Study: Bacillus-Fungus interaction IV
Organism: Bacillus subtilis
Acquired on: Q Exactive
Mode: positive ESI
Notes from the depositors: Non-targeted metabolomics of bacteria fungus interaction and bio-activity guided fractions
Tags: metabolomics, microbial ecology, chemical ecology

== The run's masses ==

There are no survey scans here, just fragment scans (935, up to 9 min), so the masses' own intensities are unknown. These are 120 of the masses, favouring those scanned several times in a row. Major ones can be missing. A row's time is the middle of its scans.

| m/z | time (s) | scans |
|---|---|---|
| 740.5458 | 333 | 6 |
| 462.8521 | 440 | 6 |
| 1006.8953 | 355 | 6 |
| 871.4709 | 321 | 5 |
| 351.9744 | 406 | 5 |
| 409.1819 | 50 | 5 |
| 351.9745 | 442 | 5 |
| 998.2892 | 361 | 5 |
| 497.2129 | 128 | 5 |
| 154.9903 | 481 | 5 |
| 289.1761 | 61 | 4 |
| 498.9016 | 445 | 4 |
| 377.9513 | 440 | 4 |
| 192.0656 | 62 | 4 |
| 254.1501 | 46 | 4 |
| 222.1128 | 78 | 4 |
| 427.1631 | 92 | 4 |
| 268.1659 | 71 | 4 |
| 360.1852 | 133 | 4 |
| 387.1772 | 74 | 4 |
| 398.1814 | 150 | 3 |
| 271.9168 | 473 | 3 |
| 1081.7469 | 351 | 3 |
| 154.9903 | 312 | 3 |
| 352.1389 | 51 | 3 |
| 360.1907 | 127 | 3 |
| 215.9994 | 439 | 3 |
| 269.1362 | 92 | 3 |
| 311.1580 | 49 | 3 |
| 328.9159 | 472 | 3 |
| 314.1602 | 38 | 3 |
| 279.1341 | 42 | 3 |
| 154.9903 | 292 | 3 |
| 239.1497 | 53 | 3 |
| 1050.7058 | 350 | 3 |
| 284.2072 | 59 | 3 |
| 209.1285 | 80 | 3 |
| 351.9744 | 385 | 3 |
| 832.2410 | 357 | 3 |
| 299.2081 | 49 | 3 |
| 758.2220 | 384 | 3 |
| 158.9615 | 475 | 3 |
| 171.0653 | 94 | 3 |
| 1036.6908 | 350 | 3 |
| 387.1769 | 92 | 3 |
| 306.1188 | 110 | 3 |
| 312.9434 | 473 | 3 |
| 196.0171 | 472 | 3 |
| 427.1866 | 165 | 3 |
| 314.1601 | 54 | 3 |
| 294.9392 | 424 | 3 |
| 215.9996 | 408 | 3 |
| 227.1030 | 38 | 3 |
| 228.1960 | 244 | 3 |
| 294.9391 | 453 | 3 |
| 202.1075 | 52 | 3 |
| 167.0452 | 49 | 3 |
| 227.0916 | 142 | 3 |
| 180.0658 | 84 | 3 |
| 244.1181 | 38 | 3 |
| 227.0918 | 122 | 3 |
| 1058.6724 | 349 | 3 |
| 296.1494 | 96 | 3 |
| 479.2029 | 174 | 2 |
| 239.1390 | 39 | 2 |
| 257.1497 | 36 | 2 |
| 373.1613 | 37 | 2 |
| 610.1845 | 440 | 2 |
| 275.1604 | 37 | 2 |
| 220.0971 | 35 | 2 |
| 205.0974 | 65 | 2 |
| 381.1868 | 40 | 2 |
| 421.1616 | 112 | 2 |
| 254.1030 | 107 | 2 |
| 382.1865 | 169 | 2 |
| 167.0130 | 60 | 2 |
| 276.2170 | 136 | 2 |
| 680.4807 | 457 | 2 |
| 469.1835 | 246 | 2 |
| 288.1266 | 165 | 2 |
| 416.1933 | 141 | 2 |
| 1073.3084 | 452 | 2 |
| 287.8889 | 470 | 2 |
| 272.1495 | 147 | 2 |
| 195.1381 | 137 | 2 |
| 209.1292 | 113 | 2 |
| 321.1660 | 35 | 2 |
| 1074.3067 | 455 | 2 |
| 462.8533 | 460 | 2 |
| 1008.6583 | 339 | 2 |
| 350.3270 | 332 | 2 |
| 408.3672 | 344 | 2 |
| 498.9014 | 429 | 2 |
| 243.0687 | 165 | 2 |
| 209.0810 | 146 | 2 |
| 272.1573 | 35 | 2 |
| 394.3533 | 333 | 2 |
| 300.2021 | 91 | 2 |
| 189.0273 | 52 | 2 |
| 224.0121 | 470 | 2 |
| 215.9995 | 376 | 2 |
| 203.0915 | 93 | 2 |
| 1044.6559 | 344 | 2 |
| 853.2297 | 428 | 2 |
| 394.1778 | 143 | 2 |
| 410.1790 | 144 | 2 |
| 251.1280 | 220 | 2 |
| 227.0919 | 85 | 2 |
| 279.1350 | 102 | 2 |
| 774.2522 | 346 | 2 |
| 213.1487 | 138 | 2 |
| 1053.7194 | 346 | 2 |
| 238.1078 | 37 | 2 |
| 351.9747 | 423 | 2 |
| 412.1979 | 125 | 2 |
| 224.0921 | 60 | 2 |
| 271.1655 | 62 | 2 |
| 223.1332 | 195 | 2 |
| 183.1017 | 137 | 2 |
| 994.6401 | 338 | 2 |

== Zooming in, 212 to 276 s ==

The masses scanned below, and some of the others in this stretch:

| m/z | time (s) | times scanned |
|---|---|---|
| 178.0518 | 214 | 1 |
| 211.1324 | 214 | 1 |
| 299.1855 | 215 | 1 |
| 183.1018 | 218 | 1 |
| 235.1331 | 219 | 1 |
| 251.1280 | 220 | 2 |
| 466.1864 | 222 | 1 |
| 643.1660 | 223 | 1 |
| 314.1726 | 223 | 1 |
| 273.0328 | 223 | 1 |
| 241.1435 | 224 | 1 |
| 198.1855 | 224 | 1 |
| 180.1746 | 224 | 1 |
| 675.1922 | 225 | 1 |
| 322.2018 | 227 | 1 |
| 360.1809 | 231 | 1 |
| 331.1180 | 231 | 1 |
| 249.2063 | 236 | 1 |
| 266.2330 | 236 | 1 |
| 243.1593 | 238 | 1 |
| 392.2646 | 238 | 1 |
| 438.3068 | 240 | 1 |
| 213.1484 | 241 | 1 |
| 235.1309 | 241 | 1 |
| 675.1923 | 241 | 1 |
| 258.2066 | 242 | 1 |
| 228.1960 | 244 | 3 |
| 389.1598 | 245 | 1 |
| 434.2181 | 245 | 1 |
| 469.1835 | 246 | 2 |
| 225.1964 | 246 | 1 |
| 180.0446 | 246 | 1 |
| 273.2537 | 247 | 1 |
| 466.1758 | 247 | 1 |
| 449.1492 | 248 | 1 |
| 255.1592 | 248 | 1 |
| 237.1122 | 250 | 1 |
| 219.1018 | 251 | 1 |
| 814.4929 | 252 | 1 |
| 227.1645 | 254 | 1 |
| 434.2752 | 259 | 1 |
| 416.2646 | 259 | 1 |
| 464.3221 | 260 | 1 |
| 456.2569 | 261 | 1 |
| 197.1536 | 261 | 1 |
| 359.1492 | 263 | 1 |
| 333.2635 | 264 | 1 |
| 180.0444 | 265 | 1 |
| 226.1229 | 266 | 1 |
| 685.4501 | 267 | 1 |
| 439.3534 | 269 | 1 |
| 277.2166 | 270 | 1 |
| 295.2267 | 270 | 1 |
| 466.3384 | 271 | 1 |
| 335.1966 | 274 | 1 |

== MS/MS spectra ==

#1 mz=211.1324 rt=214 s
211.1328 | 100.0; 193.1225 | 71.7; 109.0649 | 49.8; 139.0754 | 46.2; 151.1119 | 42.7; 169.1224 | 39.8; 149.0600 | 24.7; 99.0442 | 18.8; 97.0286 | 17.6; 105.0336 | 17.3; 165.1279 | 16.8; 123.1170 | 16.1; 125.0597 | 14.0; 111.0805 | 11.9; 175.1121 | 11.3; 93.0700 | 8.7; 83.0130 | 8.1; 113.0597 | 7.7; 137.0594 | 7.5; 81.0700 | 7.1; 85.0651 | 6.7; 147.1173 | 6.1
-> Ion C12H19O3+, likely [M+H]+ of C12H18O3; structure open.
Fragment ions:
  81.0700: C6H9+
  83.0130: C4H3O2+
  85.0651: C5H9O+
  93.0700: C7H9+
  97.0286: C5H5O2+
  99.0442: C5H7O2+
  105.0336: C7H5O+
  109.0649: C7H9O+
  111.0805: C7H11O+
  113.0597: C6H9O2+
  123.1170: C9H15+
  125.0597: C7H9O2+
  137.0594: C8H9O2+
  139.0754: C8H11O2+
  147.1173: C11H15+
  149.0600: C9H9O2+
  151.1119: C10H15O+
  165.1279: C11H17O+
  169.1224: C10H17O2+
  175.1121: C12H15O+
  193.1225: C12H17O2+
  211.1328: precursor

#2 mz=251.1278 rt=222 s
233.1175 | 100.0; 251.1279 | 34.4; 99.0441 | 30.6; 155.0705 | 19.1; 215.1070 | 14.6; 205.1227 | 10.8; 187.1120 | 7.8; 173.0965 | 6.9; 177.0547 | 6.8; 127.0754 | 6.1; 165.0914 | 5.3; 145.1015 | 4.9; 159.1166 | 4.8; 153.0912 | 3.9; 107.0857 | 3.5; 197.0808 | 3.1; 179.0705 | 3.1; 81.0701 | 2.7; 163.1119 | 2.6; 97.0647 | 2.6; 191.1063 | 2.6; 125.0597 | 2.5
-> Formula C14H18O4, ion [M+H]+. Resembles Hydroxy-spiciferinone (CCC1(C)C(=O)C=C2C(C)=C(C)OCC2(O)C1=O) but not peak for peak; possibly an isomer. (Azaphilones).
Fragment ions:
  99.0441: C5H7O2+
  107.0857: C8H11+
  125.0597: C7H9O2+
  127.0754: C7H11O2+
  145.1015: C11H13+
  153.0912: C9H13O2+
  155.0705: C8H11O3+
  159.1166: C12H15+
  163.1119: C11H15O+
  165.0914: C10H13O2+
  173.0965: C12H13O+
  177.0547: C10H9O3+
  187.1120: C13H15O+
  191.1063: C12H15O2+
  205.1227: C13H17O2+
  215.1070: C14H15O2+
  233.1175: C14H17O3+
  251.1279: precursor

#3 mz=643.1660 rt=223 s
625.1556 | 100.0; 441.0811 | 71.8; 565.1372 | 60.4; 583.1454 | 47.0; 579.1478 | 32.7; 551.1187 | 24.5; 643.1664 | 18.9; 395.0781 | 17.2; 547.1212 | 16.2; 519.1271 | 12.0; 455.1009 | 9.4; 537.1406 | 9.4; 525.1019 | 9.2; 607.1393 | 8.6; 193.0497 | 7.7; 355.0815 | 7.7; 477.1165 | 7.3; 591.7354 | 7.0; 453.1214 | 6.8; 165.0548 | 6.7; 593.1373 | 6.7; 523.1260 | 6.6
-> Ion C31H31O15+, likely [M+H]+ of C31H30O15; structure open.
Fragment ions:
  165.0548: C9H9O3+
  193.0497: C10H9O4+
  355.0815: C19H15O7+
  395.0781: C21H15O8+
  441.0811: C22H17O10+
  477.1165: C26H21O9+
  519.1271: C28H23O10+
  523.1260: C27H23O11+
  525.1019: C26H21O12+
  537.1406: C28H25O11+
  551.1187: C28H23O12+
  579.1478: C30H27O12+
  583.1454: C29H27O13+
  625.1556: C31H29O14+
  643.1664: precursor

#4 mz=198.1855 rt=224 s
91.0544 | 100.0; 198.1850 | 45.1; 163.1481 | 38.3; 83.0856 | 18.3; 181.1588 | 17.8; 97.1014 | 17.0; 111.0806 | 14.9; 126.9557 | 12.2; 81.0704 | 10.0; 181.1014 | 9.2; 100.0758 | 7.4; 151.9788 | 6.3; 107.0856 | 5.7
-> Composition C12H24NO+; not identified further.
Fragment ions:
  81.0704: C6H9+
  83.0856: C6H11+
  91.0544: C7H7+
  97.1014: C7H13+
  100.0758: C5H10NO+
  107.0856: C8H11+
  111.0806: C7H11O+
  163.1481: C12H19+
  181.1588: C12H21O+
  198.1850: precursor

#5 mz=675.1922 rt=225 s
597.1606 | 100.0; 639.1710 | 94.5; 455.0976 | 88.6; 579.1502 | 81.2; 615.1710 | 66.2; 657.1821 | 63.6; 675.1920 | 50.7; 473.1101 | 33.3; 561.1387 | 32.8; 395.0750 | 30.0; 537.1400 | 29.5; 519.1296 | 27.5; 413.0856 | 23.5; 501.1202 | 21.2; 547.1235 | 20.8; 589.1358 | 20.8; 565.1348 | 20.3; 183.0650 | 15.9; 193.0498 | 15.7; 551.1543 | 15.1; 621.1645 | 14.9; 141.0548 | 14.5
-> Ion C32H35O16+, likely [M+H]+ of C32H34O16; structure open.
Structure candidates for C32H34O16 [M+H]+, most likely first:
  COC(=O)C1(C(O)C(C)CC(=O)O)CC(=O)c2c(ccc(-c3ccc(O)c4c3OC(C(=O)OC)(C(O)C(C)CC(=O)O)CC4=O)c2O)O1, p=0.12
  COC(=O)C1(C(O)C(C)CC(=O)O)CC(=O)c2c(ccc(-c3ccc4c(c3O)C(=O)CC(C(=O)OC)(C(O)C(C)CC(=O)O)O4)c2O)O1, p=0.09
  COC(=O)C12Oc3ccc(-c4ccc5c(c4O)C(=O)C4(O)C(O)CC(C)C(O)C4(C(=O)OC)O5)c(O)c3C(=O)C1(O)C(O)CC(C)C2O, p=0.06
  other, p=0.73
Fragment ions:
  141.0548: C7H9O3+
  183.0650: C9H11O4+
  193.0498: C10H9O4+
  395.0750: C21H15O8+
  413.0856: C21H17O9+
  455.0976: C23H19O10+
  473.1101: C23H21O11+
  537.1400: C28H25O11+
  547.1235: C29H23O11+
  551.1543: C29H27O11+
  561.1387: C30H25O11+
  565.1348: C29H25O12+
  579.1502: C30H27O12+
  589.1358: C31H25O12+
  597.1606: C30H29O13+
  615.1710: C30H31O14+
  639.1710: C32H31O14+
  657.1821: C32H33O15+
  675.1920: precursor

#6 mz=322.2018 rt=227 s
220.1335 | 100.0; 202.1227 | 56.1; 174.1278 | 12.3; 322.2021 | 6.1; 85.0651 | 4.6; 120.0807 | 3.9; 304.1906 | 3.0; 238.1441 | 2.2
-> Ion C18H28NO4+, likely [M+H]+ of C18H27NO4; structure open.
Fragment ions:
  85.0651: C5H9O+
  174.1278: C12H16N+
  202.1227: C13H16NO+
  220.1335: C13H18NO2+
  322.2021: precursor

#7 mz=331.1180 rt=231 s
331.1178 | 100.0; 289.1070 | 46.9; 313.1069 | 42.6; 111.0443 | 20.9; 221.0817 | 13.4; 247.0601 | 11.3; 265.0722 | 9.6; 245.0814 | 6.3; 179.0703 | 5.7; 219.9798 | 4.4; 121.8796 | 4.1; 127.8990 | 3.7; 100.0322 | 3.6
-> Ion C18H19O6+, likely [M+H]+ of C18H18O6; structure open.
Fragment ions:
  111.0443: C6H7O2+
  179.0703: C10H11O3+
  221.0817: C12H13O4+
  245.0814: C14H13O4+
  247.0601: C13H11O5+
  289.1070: C16H17O5+
  313.1069: C18H17O5+
  331.1178: precursor

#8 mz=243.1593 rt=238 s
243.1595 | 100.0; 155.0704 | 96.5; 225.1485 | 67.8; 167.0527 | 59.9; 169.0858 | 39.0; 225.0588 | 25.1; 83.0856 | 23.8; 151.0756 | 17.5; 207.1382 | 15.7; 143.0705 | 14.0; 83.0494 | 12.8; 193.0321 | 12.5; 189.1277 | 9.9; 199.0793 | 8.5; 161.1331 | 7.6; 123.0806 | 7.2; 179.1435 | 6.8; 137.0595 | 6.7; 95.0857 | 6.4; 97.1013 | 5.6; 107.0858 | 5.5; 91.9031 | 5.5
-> Ion C13H23O4+, likely [M+H]+ of C13H22O4; structure open.
Fragment ions:
  83.0494: C5H7O+
  83.0856: C6H11+
  95.0857: C7H11+
  97.1013: C7H13+
  107.0858: C8H11+
  123.0806: C8H11O+
  143.0705: C7H11O3+
  155.0704: C8H11O3+
  161.1331: C12H17+
  169.0858: C9H13O3+
  179.1435: C12H19O+
  189.1277: C13H17O+
  207.1382: C13H19O2+
  225.1485: C13H21O3+
  243.1595: precursor

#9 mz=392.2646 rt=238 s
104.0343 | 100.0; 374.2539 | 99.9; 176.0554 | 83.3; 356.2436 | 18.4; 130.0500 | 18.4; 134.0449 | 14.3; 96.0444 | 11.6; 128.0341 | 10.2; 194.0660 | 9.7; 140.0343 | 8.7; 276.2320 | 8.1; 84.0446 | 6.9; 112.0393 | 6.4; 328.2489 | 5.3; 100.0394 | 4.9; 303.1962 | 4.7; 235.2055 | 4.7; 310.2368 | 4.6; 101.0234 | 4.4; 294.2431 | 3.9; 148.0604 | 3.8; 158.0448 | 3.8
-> Ion C19H38NO7+, likely [M+H]+ of C19H37NO7; structure open.
Fragment ions:
  84.0446: C4H6NO+
  96.0444: C5H6NO+
  100.0394: C4H6NO2+
  101.0234: C4H5O3+
  104.0343: C3H6NO3+
  112.0393: C5H6NO2+
  128.0341: C5H6NO3+
  130.0500: C5H8NO3+
  134.0449: C4H8NO4+
  140.0343: C6H6NO3+
  176.0554: C6H10NO5+
  194.0660: C6H12NO6+
  235.2055: C16H27O+
  276.2320: C18H30NO+
  303.1962: C19H27O3+
  310.2368: C18H32NO3+
  328.2489: C18H34NO4+
  356.2436: C19H34NO5+
  374.2539: C19H36NO6+

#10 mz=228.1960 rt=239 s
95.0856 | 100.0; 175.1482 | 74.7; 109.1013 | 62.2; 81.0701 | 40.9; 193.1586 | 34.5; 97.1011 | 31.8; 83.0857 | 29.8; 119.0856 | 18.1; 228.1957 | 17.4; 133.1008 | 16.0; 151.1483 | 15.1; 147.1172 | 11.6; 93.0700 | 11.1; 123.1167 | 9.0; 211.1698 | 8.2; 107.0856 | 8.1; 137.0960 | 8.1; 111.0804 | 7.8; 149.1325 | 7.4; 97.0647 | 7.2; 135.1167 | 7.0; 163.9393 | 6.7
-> Composition C13H26NO2+; not identified further. Likely class: Fatty Acyls.
Fragment ions:
  81.0701: C6H9+
  83.0857: C6H11+
  93.0700: C7H9+
  95.0856: C7H11+
  97.0647: C6H9O+
  97.1011: C7H13+
  107.0856: C8H11+
  109.1013: C8H13+
  111.0804: C7H11O+
  119.0856: C9H11+
  123.1167: C9H15+
  133.1008: C10H13+
  135.1167: C10H15+
  147.1172: C11H15+
  149.1325: C11H17+
  151.1483: C11H19+
  175.1482: C13H19+
  193.1586: C13H21O+
  211.1698: C13H23O2+
  228.1957: precursor

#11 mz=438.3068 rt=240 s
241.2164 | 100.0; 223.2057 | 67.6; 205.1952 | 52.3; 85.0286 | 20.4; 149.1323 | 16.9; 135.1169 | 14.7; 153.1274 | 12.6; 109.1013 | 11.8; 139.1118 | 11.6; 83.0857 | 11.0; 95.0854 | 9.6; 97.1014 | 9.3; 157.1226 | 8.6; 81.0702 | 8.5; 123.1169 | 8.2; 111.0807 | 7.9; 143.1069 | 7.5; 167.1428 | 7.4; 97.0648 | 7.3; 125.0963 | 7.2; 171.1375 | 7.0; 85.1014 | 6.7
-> Ion C21H44NO8+, likely [M+NH4]+ of C21H40O8; structure open. Likely class: Fatty Acyls.
Fragment ions:
  81.0702: C6H9+
  83.0857: C6H11+
  85.0286: C4H5O2+
  85.1014: C6H13+
  95.0854: C7H11+
  97.0648: C6H9O+
  97.1014: C7H13+
  109.1013: C8H13+
  111.0807: C7H11O+
  123.1169: C9H15+
  125.0963: C8H13O+
  135.1169: C10H15+
  139.1118: C9H15O+
  143.1069: C8H15O2+
  149.1323: C11H17+
  153.1274: C10H17O+
  157.1226: C9H17O2+
  167.1428: C11H19O+
  171.1375: C10H19O2+
  205.1952: C15H25+
  223.2057: C15H27O+
  241.2164: C15H29O2+

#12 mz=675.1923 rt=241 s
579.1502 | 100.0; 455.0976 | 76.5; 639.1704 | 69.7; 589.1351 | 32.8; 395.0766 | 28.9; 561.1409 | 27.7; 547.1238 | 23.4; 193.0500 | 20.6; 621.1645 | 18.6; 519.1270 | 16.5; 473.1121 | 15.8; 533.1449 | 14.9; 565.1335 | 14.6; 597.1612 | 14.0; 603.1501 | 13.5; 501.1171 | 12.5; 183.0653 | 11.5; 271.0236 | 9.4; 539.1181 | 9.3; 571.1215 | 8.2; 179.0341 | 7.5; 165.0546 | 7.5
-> Ion C32H35O16+, likely [M+H]+ of C32H34O16; structure open.
Structure candidates for C32H34O16 [M+H]+, most likely first:
  COC(=O)C12Oc3ccc(-c4ccc5c(c4O)C(=O)C4(O)C(O)CC(C)C(O)C4(C(=O)OC)O5)c(O)c3C(=O)C1(O)C(O)CC(C)C2O, p=0.15
  COC(=O)C1(C(O)C(C)CC(=O)O)CC(=O)c2c(ccc(-c3ccc(O)c4c3OC(C(=O)OC)(C(O)C(C)CC(=O)O)CC4=O)c2O)O1, p=0.07
  COC(=O)C1(C(O)C(C)CC(=O)O)CC(=O)c2c(ccc(-c3ccc4c(c3O)C(=O)CC(C(=O)OC)(C(O)C(C)CC(=O)O)O4)c2O)O1, p=0.07
  other, p=0.71
Fragment ions:
  165.0546: C9H9O3+
  179.0341: C9H7O4+
  183.0653: C9H11O4+
  193.0500: C10H9O4+
  395.0766: C21H15O8+
  455.0976: C23H19O10+
  533.1449: C29H25O10+
  539.1181: C27H23O12+
  547.1238: C29H23O11+
  561.1409: C30H25O11+
  565.1335: C29H25O12+
  579.1502: C30H27O12+
  589.1351: C31H25O12+
  597.1612: C30H29O13+
  603.1501: C32H27O12+
  639.1704: C32H31O14+

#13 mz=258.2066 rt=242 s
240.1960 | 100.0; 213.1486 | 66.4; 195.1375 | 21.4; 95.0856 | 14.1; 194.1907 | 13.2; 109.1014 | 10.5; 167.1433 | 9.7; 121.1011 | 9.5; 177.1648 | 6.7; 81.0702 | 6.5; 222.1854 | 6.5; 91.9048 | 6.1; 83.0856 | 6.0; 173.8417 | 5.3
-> Ion C14H28NO3+, likely [M+H]+ of C14H27NO3; structure open.
Structure candidates for C14H27NO3 [M+H]+, most likely first:
  12-(dimethylamino)-12-oxododecanoic acid, CN(C)C(=O)CCCCCCCCCCC(=O)O, p=0.19
  12-(ethylamino)-12-oxododecanoic acid, CCNC(=O)CCCCCCCCCCC(=O)O, p=0.07
  N-Lauroylglycine, CCCCCCCCCCCC(=O)NCC(=O)O, p=0.04
  other, p=0.70
Fragment ions:
  81.0702: C6H9+
  83.0856: C6H11+
  95.0856: C7H11+
  109.1014: C8H13+
  121.1011: C9H13+
  167.1433: C11H19O+
  177.1648: C13H21+
  194.1907: C13H24N+
  195.1375: C12H19O2+
  213.1486: C12H21O3+
  222.1854: C14H24NO+
  240.1960: C14H26NO2+

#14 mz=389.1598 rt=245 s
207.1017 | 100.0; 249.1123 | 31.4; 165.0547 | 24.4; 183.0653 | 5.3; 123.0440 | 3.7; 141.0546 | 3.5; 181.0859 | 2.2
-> Ion C21H25O7+, likely [M+H]+ of C21H24O7; structure open.
Fragment ions:
  165.0547: C9H9O3+
  183.0653: C9H11O4+
  207.1017: C12H15O3+
  249.1123: C14H17O4+

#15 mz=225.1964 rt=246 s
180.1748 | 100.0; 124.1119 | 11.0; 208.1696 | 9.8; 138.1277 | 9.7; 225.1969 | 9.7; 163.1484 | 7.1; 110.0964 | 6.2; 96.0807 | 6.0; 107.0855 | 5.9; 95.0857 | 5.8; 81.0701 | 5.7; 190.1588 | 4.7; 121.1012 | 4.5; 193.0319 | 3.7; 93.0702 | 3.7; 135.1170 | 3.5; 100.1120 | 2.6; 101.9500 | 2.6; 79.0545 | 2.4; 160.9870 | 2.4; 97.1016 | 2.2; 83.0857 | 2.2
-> Ion C13H25N2O+, likely [M+H]+ of C13H24N2O; structure open.
Fragment ions:
  81.0701: C6H9+
  95.0857: C7H11+
  96.0807: C6H10N+
  107.0855: C8H11+
  110.0964: C7H12N+
  121.1012: C9H13+
  124.1119: C8H14N+
  138.1277: C9H16N+
  163.1484: C12H19+
  180.1748: C12H22N+
  190.1588: C13H20N+
  208.1696: C13H22NO+
  225.1969: precursor

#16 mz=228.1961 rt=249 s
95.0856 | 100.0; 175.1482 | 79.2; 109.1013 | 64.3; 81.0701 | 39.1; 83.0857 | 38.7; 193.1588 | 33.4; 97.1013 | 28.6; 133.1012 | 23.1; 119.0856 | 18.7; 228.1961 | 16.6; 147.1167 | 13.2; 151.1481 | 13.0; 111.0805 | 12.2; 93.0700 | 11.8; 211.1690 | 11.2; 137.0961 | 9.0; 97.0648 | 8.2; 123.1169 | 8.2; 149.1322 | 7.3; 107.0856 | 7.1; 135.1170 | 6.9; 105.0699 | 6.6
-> Composition C13H26NO2+; not identified further. Likely class: Fatty Acyls.
Fragment ions:
  81.0701: C6H9+
  83.0857: C6H11+
  93.0700: C7H9+
  95.0856: C7H11+
  97.0648: C6H9O+
  97.1013: C7H13+
  105.0699: C8H9+
  107.0856: C8H11+
  109.1013: C8H13+
  111.0805: C7H11O+
  119.0856: C9H11+
  123.1169: C9H15+
  133.1012: C10H13+
  135.1170: C10H15+
  147.1167: C11H15+
  149.1322: C11H17+
  151.1481: C11H19+
  175.1482: C13H19+
  193.1588: C13H21O+
  211.1690: C13H23O2+
  228.1961: precursor

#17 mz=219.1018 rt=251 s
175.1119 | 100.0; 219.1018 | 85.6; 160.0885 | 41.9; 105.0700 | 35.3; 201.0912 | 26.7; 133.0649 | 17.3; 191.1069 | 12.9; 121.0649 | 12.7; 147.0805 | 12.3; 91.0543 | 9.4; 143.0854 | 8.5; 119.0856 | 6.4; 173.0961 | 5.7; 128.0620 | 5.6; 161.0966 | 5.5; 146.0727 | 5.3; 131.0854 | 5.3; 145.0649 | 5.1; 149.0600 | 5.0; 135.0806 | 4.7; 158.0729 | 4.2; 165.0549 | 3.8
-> Composition C13H15O3+; not identified further.
Fragment ions:
  91.0543: C7H7+
  105.0700: C8H9+
  119.0856: C9H11+
  121.0649: C8H9O+
  131.0854: C10H11+
  133.0649: C9H9O+
  135.0806: C9H11O+
  143.0854: C11H11+
  145.0649: C10H9O+
  147.0805: C10H11O+
  149.0600: C9H9O2+
  160.0885: C11H12O+•
  161.0966: C11H13O+
  173.0961: C12H13O+
  175.1119: C12H15O+
  191.1069: C12H15O2+
  201.0912: C13H13O2+
  219.1018: precursor

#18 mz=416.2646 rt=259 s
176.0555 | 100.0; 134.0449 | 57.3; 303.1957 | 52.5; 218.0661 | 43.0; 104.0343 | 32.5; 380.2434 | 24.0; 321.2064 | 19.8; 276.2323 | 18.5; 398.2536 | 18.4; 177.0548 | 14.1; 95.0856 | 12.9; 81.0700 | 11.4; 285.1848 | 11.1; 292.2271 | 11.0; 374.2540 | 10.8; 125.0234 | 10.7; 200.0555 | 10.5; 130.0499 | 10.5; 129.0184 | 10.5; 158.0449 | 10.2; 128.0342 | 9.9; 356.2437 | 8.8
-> Composition C21H38NO7+; not identified further.
Fragment ions:
  81.0700: C6H9+
  95.0856: C7H11+
  104.0343: C3H6NO3+
  125.0234: C6H5O3+
  128.0342: C5H6NO3+
  129.0184: C5H5O4+
  130.0499: C5H8NO3+
  134.0449: C4H8NO4+
  158.0449: C6H8NO4+
  176.0555: C6H10NO5+
  177.0548: C10H9O3+
  200.0555: C8H10NO5+
  218.0661: C8H12NO6+
  276.2323: C18H30NO+
  285.1848: C19H25O2+
  292.2271: C18H30NO2+
  303.1957: C19H27O3+
  321.2064: C19H29O4+
  356.2437: C19H34NO5+
  374.2540: C19H36NO6+
  380.2434: C21H34NO5+
  398.2536: C21H36NO6+

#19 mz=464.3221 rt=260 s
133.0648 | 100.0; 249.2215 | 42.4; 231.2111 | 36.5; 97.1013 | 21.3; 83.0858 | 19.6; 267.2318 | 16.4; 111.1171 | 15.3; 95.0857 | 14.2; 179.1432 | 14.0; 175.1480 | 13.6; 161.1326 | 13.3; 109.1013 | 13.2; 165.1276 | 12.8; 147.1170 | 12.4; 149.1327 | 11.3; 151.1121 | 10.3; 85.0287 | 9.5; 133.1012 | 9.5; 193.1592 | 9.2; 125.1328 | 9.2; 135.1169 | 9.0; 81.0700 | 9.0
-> Ion C23H46NO8+, likely [M+NH4]+ of C23H42O8; structure open.
Fragment ions:
  81.0700: C6H9+
  83.0858: C6H11+
  85.0287: C4H5O2+
  95.0857: C7H11+
  97.1013: C7H13+
  109.1013: C8H13+
  111.1171: C8H15+
  125.1328: C9H17+
  133.0648: C9H9O+
  133.1012: C10H13+
  135.1169: C10H15+
  147.1170: C11H15+
  149.1327: C11H17+
  151.1121: C10H15O+
  161.1326: C12H17+
  165.1276: C11H17O+
  175.1480: C13H19+
  179.1432: C12H19O+
  193.1592: C13H21O+
  231.2111: C17H27+
  249.2215: C17H29O+
  267.2318: C17H31O2+

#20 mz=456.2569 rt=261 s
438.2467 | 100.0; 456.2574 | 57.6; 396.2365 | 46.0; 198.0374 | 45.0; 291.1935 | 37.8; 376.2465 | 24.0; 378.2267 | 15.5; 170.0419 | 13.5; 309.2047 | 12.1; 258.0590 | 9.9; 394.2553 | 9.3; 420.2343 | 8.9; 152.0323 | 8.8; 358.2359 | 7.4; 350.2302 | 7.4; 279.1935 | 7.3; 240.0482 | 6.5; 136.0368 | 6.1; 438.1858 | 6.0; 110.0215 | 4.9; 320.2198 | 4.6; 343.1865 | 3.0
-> Ion C21H39NNaO8+, likely [M+Na]+ of C21H39NO8; structure open.
Fragment ions:
  110.0215: C3H5NNaO2+
  136.0368: C5H7NNaO2+
  152.0323: C5H7NNaO3+
  170.0419: C5H9NNaO4+
  198.0374: C6H9NNaO5+
  240.0482: C8H11NNaO6+
  258.0590: C8H13NNaO7+
  279.1935: C15H28NaO3+
  291.1935: C16H28NaO3+
  309.2047: C16H30NaO4+
  320.2198: C17H31NNaO3+
  350.2302: C18H33NNaO4+
  376.2465: C20H35NNaO4+
  394.2553: C20H37NNaO5+
  396.2365: C19H35NNaO6+
  438.2467: C21H37NNaO7+
  456.2574: precursor

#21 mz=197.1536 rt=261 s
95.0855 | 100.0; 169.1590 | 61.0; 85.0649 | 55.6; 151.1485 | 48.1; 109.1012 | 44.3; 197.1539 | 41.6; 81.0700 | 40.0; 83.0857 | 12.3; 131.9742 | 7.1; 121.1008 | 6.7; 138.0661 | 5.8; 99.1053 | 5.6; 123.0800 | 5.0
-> Composition C12H21O2+; not identified further.
Fragment ions:
  81.0700: C6H9+
  83.0857: C6H11+
  85.0649: C5H9O+
  95.0855: C7H11+
  109.1012: C8H13+
  121.1008: C9H13+
  123.0800: C8H11O+
  151.1485: C11H19+
  169.1590: C11H21O+
  197.1539: precursor

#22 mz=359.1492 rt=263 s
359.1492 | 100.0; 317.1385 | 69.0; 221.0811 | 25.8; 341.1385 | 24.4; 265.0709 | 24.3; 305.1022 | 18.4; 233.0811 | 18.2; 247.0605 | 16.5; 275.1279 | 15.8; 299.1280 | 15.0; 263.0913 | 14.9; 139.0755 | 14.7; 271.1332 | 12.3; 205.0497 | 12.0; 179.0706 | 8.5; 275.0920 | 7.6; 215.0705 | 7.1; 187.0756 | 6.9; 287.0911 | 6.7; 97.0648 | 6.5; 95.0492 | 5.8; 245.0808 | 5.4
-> Composition C20H23O6+; not identified further.
Fragment ions:
  95.0492: C6H7O+
  97.0648: C6H9O+
  139.0755: C8H11O2+
  179.0706: C10H11O3+
  187.0756: C12H11O2+
  205.0497: C11H9O4+
  215.0705: C13H11O3+
  221.0811: C12H13O4+
  233.0811: C13H13O4+
  245.0808: C14H13O4+
  247.0605: C13H11O5+
  263.0913: C14H15O5+
  265.0709: C13H13O6+
  271.1332: C17H19O3+
  275.0920: C15H15O5+
  275.1279: C16H19O4+
  287.0911: C16H15O5+
  299.1280: C18H19O4+
  305.1022: C16H17O6+
  317.1385: C18H21O5+
  341.1385: C20H21O5+
  359.1492: precursor

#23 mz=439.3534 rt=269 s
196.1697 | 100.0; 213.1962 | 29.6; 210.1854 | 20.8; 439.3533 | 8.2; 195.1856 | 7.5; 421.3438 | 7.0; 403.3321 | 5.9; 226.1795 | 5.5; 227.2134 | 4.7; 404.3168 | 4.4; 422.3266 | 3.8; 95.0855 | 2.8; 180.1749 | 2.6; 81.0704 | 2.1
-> Composition C25H47N2O4+; not identified further.
Fragment ions:
  195.1856: C12H23N2+
  196.1697: C12H22NO+
  210.1854: C13H24NO+
  213.1962: C12H25N2O+
  226.1795: C13H24NO2+
  403.3321: C25H43N2O2+
  404.3168: C25H42NO3+
  421.3438: C25H45N2O3+
  439.3533: precursor

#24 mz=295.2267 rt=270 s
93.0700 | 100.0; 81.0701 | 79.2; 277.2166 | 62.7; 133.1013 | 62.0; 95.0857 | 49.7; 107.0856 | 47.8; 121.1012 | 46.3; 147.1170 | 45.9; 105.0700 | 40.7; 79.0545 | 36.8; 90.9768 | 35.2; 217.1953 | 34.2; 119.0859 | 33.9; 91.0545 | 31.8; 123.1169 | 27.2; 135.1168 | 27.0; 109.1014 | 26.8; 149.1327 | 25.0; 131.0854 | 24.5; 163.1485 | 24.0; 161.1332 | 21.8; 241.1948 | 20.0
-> Composition C18H31O3+; not identified further. A better scan would help confirm this.
Fragment ions:
  79.0545: C6H7+
  81.0701: C6H9+
  91.0545: C7H7+
  93.0700: C7H9+
  95.0857: C7H11+
  105.0700: C8H9+
  107.0856: C8H11+
  109.1014: C8H13+
  119.0859: C9H11+
  121.1012: C9H13+
  123.1169: C9H15+
  131.0854: C10H11+
  133.1013: C10H13+
  135.1168: C10H15+
  147.1170: C11H15+
  149.1327: C11H17+
  161.1332: C12H17+
  163.1485: C12H19+
  217.1953: C16H25+
  241.1948: C18H25+
  277.2166: C18H29O2+

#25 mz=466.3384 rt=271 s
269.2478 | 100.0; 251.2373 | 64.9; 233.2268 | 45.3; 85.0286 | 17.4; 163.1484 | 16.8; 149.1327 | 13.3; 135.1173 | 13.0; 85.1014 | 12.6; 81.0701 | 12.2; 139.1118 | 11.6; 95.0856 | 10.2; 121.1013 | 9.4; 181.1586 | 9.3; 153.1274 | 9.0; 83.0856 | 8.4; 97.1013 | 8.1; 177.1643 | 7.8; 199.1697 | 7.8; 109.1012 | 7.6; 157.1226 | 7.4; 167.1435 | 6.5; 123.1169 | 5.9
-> Ion C23H48NO8+, likely [M+NH4]+ of C23H44O8; structure open.
Fragment ions:
  81.0701: C6H9+
  83.0856: C6H11+
  85.0286: C4H5O2+
  85.1014: C6H13+
  95.0856: C7H11+
  97.1013: C7H13+
  109.1012: C8H13+
  121.1013: C9H13+
  123.1169: C9H15+
  135.1173: C10H15+
  139.1118: C9H15O+
  149.1327: C11H17+
  153.1274: C10H17O+
  157.1226: C9H17O2+
  163.1484: C12H19+
  167.1435: C11H19O+
  177.1643: C13H21+
  181.1586: C12H21O+
  199.1697: C12H23O2+
  233.2268: C17H29+
  251.2373: C17H31O+
  269.2478: C17H33O2+

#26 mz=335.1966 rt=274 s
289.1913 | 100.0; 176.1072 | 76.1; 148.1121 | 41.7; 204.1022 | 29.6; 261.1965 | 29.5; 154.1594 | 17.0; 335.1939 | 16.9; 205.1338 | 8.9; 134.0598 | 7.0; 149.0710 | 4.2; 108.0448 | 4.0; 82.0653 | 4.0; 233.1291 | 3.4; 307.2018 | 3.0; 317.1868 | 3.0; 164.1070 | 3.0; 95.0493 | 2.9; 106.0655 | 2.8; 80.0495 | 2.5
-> Ion C18H27N2O4+, likely [M+H]+ of C18H26N2O4; structure open. Likely class: Carboxylic acids and derivatives.
Fragment ions:
  108.0448: C6H6NO+
  134.0598: C8H8NO+
  148.1121: C10H14N+
  149.0710: C8H9N2O+
  154.1594: C10H20N+
  176.1072: C11H14NO+
  204.1022: C12H14NO2+
  205.1338: C12H17N2O+
  261.1965: C16H25N2O+
  289.1913: C17H25N2O2+
  335.1939: precursor

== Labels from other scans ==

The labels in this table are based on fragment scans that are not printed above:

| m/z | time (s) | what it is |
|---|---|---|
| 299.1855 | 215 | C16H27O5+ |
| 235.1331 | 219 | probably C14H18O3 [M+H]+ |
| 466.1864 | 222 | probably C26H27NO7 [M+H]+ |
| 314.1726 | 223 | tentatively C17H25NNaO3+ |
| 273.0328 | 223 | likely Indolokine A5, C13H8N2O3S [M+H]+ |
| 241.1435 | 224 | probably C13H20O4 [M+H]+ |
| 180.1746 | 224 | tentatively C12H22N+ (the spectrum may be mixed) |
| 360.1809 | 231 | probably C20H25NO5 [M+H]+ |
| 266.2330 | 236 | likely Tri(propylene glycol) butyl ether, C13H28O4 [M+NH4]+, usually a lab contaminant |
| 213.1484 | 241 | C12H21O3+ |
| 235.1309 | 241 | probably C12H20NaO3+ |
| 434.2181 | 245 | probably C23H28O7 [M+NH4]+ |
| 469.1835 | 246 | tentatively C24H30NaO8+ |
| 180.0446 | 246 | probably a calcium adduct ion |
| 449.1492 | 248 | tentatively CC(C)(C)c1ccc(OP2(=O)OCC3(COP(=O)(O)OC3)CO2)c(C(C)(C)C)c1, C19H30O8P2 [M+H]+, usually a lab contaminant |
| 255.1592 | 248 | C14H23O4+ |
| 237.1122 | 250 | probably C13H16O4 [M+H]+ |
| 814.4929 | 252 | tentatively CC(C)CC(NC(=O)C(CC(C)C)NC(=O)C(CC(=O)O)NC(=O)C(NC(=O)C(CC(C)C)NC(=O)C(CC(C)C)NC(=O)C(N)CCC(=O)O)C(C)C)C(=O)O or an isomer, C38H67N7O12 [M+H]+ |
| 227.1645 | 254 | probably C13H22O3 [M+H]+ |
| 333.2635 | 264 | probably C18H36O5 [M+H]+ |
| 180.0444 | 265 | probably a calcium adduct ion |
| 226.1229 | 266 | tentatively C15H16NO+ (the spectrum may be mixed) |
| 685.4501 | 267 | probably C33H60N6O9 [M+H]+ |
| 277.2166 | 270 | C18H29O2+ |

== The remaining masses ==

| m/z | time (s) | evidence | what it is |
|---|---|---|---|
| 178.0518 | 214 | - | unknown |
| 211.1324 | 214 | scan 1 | probably C12H18O3 [M+H]+ |
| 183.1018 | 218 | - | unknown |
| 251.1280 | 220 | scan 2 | tentatively Hydroxy-spiciferinone or an isomer, C14H18O4 [M+H]+ |
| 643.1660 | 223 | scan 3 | probably C31H30O15 [M+H]+ |
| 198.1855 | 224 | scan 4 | C12H24NO+ |
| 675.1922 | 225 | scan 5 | probably C32H34O16 [M+H]+ |
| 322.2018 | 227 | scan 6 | probably C18H27NO4 [M+H]+ |
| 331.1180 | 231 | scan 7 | probably C18H18O6 [M+H]+ |
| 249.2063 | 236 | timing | probably [M+H]+ of the molecule that gives 266.2330 (likely Tri(propylene glycol) butyl ether), usually a lab contaminant |
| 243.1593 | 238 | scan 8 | probably C13H22O4 [M+H]+ |
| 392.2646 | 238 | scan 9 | probably C19H37NO7 [M+H]+ |
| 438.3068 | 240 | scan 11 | probably C21H40O8 [M+NH4]+ |
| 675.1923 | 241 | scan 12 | probably C32H34O16 [M+H]+ |
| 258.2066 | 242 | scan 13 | probably C14H27NO3 [M+H]+ |
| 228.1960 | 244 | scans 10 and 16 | C13H26NO2+ |
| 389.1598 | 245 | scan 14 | probably C21H24O7 [M+H]+ |
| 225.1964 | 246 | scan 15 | probably C13H24N2O [M+H]+ |
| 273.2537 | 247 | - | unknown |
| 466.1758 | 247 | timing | probably [M+NH4]+ of the molecule that gives 449.1492 (C19H30O8P2), usually a lab contaminant |
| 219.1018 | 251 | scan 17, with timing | probably [M+H-H2O]+ of the molecule that gives 237.1122 (C13H16O4) |
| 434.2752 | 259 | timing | probably [M+H]+ of the molecule that gives 456.2569 (C21H39NO8) |
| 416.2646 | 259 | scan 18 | C21H38NO7+ |
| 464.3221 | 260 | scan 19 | probably C23H42O8 [M+NH4]+ |
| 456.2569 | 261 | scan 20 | probably C21H39NO8 [M+Na]+ |
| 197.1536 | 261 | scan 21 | C12H21O2+ |
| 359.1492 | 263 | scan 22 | C20H23O6+ |
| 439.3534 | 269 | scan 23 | C25H47N2O4+ |
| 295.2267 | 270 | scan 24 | probably C18H31O3+ |
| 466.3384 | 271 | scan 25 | probably C23H44O8 [M+NH4]+ |
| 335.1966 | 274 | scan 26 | probably C18H26N2O4 [M+H]+ |

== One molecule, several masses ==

- At 236 s, 2 masses probably come from one molecule, likely Tri(propylene glycol) butyl ether (C13H28O4), usually a lab contaminant: 266.2330 [M+NH4]+ and 249.2063 [M+H]+.
- At 248 s, 2 masses probably come from one molecule, tentatively CC(C)(C)c1ccc(OP2(=O)OCC3(COP(=O)(O)OC3)CO2)c(C(C)(C)C)c1 (C19H30O8P2), usually a lab contaminant: 449.1492 [M+H]+ and 466.1758 [M+NH4]+.
- At 250 s, 2 masses probably come from one molecule, C13H16O4: 237.1122 [M+H]+ and 219.1018 [M+H-H2O]+.
- At 261 s, 2 masses probably come from one molecule, C21H39NO8: 456.2569 [M+Na]+ and 434.2752 [M+H]+.